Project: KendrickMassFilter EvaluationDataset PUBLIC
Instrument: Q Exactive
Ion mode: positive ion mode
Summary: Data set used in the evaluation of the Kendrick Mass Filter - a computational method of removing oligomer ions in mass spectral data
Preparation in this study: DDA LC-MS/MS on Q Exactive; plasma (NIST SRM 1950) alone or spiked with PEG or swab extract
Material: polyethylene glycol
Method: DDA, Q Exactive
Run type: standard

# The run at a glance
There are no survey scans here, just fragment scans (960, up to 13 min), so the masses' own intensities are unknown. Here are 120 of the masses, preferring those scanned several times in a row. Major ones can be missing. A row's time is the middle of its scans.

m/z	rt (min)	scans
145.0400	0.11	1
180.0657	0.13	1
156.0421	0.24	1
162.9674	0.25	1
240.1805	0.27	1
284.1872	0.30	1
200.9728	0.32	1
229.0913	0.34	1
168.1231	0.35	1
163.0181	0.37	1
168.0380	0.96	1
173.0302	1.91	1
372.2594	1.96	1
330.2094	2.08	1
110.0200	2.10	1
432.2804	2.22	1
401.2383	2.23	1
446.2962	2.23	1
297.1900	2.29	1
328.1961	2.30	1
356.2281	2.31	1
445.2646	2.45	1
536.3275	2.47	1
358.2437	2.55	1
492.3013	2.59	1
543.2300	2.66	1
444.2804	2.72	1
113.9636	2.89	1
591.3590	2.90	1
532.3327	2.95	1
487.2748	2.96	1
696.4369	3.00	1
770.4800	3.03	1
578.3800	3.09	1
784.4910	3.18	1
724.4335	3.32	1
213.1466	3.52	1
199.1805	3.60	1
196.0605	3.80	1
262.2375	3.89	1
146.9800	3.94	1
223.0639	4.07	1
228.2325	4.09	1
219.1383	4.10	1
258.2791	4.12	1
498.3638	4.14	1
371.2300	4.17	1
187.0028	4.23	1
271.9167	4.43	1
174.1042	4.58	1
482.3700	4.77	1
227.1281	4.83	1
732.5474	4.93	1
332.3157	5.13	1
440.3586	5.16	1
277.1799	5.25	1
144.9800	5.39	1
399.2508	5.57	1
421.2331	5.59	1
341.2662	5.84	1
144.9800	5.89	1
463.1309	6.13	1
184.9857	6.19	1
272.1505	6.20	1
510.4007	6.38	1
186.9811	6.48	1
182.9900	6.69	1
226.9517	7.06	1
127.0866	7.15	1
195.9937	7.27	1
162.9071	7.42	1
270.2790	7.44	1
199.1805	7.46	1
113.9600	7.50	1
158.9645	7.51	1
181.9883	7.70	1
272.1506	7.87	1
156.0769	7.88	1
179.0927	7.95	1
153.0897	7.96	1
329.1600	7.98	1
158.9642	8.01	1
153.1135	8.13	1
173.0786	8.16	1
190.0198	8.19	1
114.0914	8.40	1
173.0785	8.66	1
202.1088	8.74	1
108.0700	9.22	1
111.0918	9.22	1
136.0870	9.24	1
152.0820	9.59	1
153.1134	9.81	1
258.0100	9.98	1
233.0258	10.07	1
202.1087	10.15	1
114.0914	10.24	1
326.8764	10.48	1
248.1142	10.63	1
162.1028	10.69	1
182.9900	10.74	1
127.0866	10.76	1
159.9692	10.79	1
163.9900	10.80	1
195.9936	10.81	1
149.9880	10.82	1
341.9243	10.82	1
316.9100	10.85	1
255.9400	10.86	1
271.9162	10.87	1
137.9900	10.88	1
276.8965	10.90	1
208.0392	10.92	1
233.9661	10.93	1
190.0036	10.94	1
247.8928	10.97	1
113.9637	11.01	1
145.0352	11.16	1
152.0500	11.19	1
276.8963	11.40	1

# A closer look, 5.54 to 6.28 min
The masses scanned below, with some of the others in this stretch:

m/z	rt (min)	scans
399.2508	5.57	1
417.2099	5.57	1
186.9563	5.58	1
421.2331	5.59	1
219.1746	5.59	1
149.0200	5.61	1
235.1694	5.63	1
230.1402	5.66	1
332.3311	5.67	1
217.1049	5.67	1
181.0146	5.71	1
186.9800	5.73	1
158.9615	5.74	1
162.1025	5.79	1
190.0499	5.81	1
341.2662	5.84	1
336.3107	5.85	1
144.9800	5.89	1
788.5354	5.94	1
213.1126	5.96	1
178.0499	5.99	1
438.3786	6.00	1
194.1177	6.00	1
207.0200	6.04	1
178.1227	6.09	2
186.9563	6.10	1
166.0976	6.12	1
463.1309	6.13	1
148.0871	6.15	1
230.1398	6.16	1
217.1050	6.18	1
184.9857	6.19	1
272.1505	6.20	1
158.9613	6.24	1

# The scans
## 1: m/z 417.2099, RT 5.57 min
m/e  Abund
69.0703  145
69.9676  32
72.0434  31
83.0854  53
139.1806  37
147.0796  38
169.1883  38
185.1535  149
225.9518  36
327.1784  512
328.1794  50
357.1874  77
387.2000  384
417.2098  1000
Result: Candidate ion formulas, none certain: C24H33O4S+, score 0.32. Mass differences fit CH2O to 387.2000. Small ions: 83.0854 C6H11+, 69.0703 C5H9+.

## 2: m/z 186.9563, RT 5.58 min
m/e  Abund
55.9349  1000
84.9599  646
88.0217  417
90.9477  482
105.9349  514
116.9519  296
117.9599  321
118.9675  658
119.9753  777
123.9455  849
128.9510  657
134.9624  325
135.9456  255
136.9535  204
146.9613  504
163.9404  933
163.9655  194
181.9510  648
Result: Reads as inorganic or metal-containing ion. Confidence 0.80.

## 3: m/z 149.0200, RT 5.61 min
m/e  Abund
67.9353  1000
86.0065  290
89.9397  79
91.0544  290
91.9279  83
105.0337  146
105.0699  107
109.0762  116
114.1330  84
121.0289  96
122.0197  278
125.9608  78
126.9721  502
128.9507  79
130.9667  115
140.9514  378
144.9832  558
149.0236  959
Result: Reads as inorganic or metal-containing ion. Confidence 0.80.

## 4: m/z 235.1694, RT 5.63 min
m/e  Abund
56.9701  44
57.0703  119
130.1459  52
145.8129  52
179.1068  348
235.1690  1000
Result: Ion C15H23O2+, likely [M+H]+ of C15H22O2; structure open. Confidence 0.86.
Peak assignments:
57.0703 = C4H9+
179.1068 = C11H15O2+ loss of C4H8
235.1690 = precursor
Possible structures for C15H22O2 [M+H]+ (probability):
0.37 3,5-Ditert-butyl-4-hydroxybenzaldehyde, CC(C)(C)c1cc(C=O)cc(C(C)(C)C)c1O
0.63 something else

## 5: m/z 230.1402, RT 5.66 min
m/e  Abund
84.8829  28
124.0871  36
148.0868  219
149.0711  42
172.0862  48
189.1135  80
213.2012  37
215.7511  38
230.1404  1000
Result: Tentative composition C12H16N5+. A better scan would help confirm this. Confidence 0.89.
Peak assignments:
124.0871 = C6H10N3+
148.0868 = C8H10N3+ loss of C4H6N2
172.0862 = C10H10N3+ loss of C2H6N2
189.1135 = C10H13N4+ loss of C2H3N
230.1404 = precursor

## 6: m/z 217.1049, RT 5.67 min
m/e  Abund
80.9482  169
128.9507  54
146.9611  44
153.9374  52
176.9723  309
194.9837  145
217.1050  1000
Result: Reads as inorganic or metal-containing ion. Confidence 0.80.

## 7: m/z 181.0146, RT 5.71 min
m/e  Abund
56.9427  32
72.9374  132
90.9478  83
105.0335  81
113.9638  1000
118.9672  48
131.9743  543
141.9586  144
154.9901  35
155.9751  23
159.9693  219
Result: Reads as inorganic or metal-containing ion. Confidence 0.80.

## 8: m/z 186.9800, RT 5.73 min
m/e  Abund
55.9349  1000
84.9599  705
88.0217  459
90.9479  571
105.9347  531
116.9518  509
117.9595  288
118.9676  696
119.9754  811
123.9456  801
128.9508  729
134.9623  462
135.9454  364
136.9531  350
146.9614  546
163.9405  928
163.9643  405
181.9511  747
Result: Reads as inorganic or metal-containing ion. Confidence 0.80.

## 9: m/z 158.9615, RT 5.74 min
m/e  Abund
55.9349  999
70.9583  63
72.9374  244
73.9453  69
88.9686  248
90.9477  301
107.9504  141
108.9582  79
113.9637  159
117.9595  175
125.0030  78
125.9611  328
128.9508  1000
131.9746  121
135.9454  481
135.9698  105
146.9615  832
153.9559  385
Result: Reads as salt cluster ion. Confidence 0.80.

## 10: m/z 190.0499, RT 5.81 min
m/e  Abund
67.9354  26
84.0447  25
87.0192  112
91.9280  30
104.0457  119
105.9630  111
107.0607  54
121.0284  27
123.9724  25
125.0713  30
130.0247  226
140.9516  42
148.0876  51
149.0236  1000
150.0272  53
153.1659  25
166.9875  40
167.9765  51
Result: Tentative composition C10H8NO3+. This spectrum alone may not be enough to confirm it. Confidence 0.83.
Peak assignments:
149.0236 = C8H5O3+ loss of C2H3N

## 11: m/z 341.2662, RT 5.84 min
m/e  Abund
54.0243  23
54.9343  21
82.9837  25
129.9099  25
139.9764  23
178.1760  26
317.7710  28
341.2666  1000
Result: Ion formula C18H38NaO4+; adduct and structure open. This ion alone may not settle the call.

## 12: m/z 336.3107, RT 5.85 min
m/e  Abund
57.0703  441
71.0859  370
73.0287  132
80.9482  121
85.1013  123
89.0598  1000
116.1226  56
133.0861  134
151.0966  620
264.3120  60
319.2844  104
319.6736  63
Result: Likely Triethylene Glycol Monododecyl Ether, CCCCCCCCCCCCOCCOCCOCCO or a close isomer (C18H38O4, [M+NH4]+). Confidence 0.77.
Peak assignments:
57.0703 = C4H9+
71.0859 = C5H11+
73.0287 = C3H5O2+
85.1013 = C6H13+
151.0966 = C6H15O4+
319.2844 = C18H39O4+ loss of NH3

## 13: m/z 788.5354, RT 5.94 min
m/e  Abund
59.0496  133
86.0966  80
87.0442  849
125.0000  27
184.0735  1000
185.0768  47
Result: Small ions: 87.0442 C4H7O2+, 86.0966 C5H12N+, 59.0496 C3H7O+.

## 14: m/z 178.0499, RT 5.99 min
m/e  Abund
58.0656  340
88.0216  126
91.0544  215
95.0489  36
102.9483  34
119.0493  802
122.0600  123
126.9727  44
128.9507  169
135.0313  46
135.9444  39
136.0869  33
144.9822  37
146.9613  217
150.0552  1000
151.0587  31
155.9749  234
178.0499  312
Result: Tentative composition C9H8NO3+. Confidence 0.62.
Peak assignments:
91.0544 = C7H7+ loss of C2HNO3
119.0493 = C8H7O+ loss of CHNO2
122.0600 = C7H8NO+ loss of C2O2
150.0552 = C8H8NO2+ loss of CO
178.0499 = precursor

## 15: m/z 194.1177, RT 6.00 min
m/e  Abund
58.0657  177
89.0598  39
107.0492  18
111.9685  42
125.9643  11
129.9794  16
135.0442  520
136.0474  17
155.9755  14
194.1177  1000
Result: Ion C11H16NO2+, likely [M]+ of C11H16NO2; structure open. Confidence 0.88.
Peak assignments:
58.0657 = C3H8N+
135.0442 = C8H7O2+ loss of C3H9N
194.1177 = precursor
Possible structures for C11H16NO2 [M]+ (probability):
0.52 (4-carboxyphenyl)methyl-trimethylazanium, C[N+](C)(C)Cc1ccc(C(=O)O)cc1
0.06 (3-carboxyphenyl)methyl-trimethylazanium, C[N+](C)(C)Cc1cccc(C(=O)O)c1
0.42 something else

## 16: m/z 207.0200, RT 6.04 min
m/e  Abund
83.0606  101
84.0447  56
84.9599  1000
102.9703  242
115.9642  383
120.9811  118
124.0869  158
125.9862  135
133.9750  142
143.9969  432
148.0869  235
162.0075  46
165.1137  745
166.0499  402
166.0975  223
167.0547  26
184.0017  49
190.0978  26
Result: Likely calcium adduct ion: CaC8H9NO3+. Confidence 0.66.

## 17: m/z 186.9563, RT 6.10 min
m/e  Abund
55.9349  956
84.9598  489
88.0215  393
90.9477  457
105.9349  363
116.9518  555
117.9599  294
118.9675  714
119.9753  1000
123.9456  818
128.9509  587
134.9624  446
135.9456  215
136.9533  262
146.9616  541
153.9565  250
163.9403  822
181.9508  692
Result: Reads as inorganic or metal-containing ion. Confidence 0.80.

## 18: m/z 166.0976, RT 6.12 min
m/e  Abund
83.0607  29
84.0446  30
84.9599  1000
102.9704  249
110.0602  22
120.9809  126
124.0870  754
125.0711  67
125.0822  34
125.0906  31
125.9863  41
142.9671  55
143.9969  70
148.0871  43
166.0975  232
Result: Tentative composition C8H12N3O+.

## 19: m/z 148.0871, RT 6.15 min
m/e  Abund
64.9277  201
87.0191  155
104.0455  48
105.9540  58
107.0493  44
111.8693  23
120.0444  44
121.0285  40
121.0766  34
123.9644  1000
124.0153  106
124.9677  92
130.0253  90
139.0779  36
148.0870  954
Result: Tentative composition C8H10N3+. Possibly formed in the source. Much of the strong signal is not assigned to this ion.

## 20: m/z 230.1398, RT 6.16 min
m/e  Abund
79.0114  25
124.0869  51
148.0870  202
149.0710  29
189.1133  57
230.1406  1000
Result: Ion C12H16N5+, likely [M+H]+ of C12H15N5; structure open. Confidence 0.80.
Peak assignments:
124.0869 = C6H10N3+
148.0870 = C8H10N3+ loss of C4H6N2
189.1133 = C10H13N4+ loss of C2H3N
230.1406 = precursor

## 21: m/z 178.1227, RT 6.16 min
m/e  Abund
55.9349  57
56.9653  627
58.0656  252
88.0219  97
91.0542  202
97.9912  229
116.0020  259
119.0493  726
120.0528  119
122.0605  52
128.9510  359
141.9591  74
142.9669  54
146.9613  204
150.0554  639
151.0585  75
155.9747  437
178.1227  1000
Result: Tentative composition C11H16NO+. Much of the strong signal is not assigned to this ion.

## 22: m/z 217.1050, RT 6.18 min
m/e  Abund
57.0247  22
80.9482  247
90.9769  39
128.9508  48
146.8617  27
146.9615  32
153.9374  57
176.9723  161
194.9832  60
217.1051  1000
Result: Reads as inorganic or metal-containing ion. Confidence 0.80.

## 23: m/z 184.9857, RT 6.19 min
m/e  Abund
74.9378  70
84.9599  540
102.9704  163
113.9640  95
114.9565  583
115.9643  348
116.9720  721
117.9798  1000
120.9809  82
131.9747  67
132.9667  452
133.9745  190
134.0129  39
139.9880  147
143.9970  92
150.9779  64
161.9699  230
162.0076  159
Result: Reads as inorganic or metal-containing ion. Confidence 0.80.

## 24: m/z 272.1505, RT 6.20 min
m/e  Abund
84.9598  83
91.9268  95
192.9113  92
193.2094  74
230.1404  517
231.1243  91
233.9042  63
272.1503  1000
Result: Mass differences fit C2H2O to 230.1404.

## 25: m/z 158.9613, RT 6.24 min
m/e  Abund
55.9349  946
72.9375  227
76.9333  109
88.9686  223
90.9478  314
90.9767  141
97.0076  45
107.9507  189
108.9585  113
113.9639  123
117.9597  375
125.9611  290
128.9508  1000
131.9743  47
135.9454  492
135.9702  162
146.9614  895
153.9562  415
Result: Reads as salt cluster ion. Confidence 0.80.

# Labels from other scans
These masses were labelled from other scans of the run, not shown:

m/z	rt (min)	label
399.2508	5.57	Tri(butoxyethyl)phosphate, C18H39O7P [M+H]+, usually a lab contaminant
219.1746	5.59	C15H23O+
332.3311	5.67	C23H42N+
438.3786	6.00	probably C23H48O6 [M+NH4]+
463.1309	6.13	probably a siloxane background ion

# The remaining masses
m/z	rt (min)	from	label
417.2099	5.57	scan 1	unlabelled
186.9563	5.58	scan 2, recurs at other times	probably an inorganic or metal-containing ion (perhaps background, or a peak's tail)
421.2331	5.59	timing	probably [M+Na]+ of the molecule that gives 399.2508 (Tri(butoxyethyl)phosphate), usually a lab contaminant
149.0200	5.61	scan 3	probably an inorganic or metal-containing ion
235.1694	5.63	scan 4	probably C15H22O2 [M+H]+
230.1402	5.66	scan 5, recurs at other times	tentatively C12H16N5+ (perhaps background, or a peak's tail)
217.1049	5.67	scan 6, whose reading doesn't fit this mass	unlabelled
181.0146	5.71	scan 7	probably an inorganic or metal-containing ion
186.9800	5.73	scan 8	probably an inorganic or metal-containing ion
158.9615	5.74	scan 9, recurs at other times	probably a salt cluster ion (perhaps background, or a peak's tail)
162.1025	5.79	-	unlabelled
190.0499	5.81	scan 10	tentatively C10H8NO3+
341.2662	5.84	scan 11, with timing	probably [M+Na]+ of the molecule that gives 336.3107 (likely Triethylene Glycol Monododecyl Ether or an isomer), usually a lab contaminant
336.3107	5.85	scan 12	likely Triethylene Glycol Monododecyl Ether or an isomer, C18H38O4 [M+NH4]+, usually a lab contaminant
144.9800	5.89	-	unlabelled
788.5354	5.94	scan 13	unlabelled
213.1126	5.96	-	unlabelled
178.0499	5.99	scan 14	tentatively C9H8NO3+
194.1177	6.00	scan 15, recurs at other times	probably C11H16NO2 [M]+ (perhaps background, or a peak's tail)
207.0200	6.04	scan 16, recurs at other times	probably a calcium adduct ion (perhaps background, or a peak's tail)
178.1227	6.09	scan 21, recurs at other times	tentatively C11H16NO+ (the spectrum may be mixed) (perhaps background, or a peak's tail)
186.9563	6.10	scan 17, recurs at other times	probably an inorganic or metal-containing ion (perhaps background, or a peak's tail)
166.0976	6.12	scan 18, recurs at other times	tentatively C8H12N3O+ (perhaps background, or a peak's tail)
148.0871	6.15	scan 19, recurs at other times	tentatively C8H10N3+ (the spectrum may be mixed) (perhaps background, or a peak's tail)
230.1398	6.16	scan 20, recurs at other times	probably C12H15N5 [M+H]+ (perhaps background, or a peak's tail)
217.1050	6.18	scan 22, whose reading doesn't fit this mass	unlabelled
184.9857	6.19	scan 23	probably an inorganic or metal-containing ion
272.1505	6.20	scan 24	unlabelled
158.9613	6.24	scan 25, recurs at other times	probably a salt cluster ion (perhaps background, or a peak's tail)

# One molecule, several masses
- At 5.57 min, 2 masses probably come from one molecule, Tri(butoxyethyl)phosphate (C18H39O7P), usually a lab contaminant: 399.2508 [M+H]+ and 421.2331 [M+Na]+.
- At 5.85 min, 2 masses probably come from one molecule, likely Triethylene Glycol Monododecyl Ether or an isomer (C18H38O4), usually a lab contaminant: 336.3107 [M+NH4]+ and 341.2662 [M+Na]+.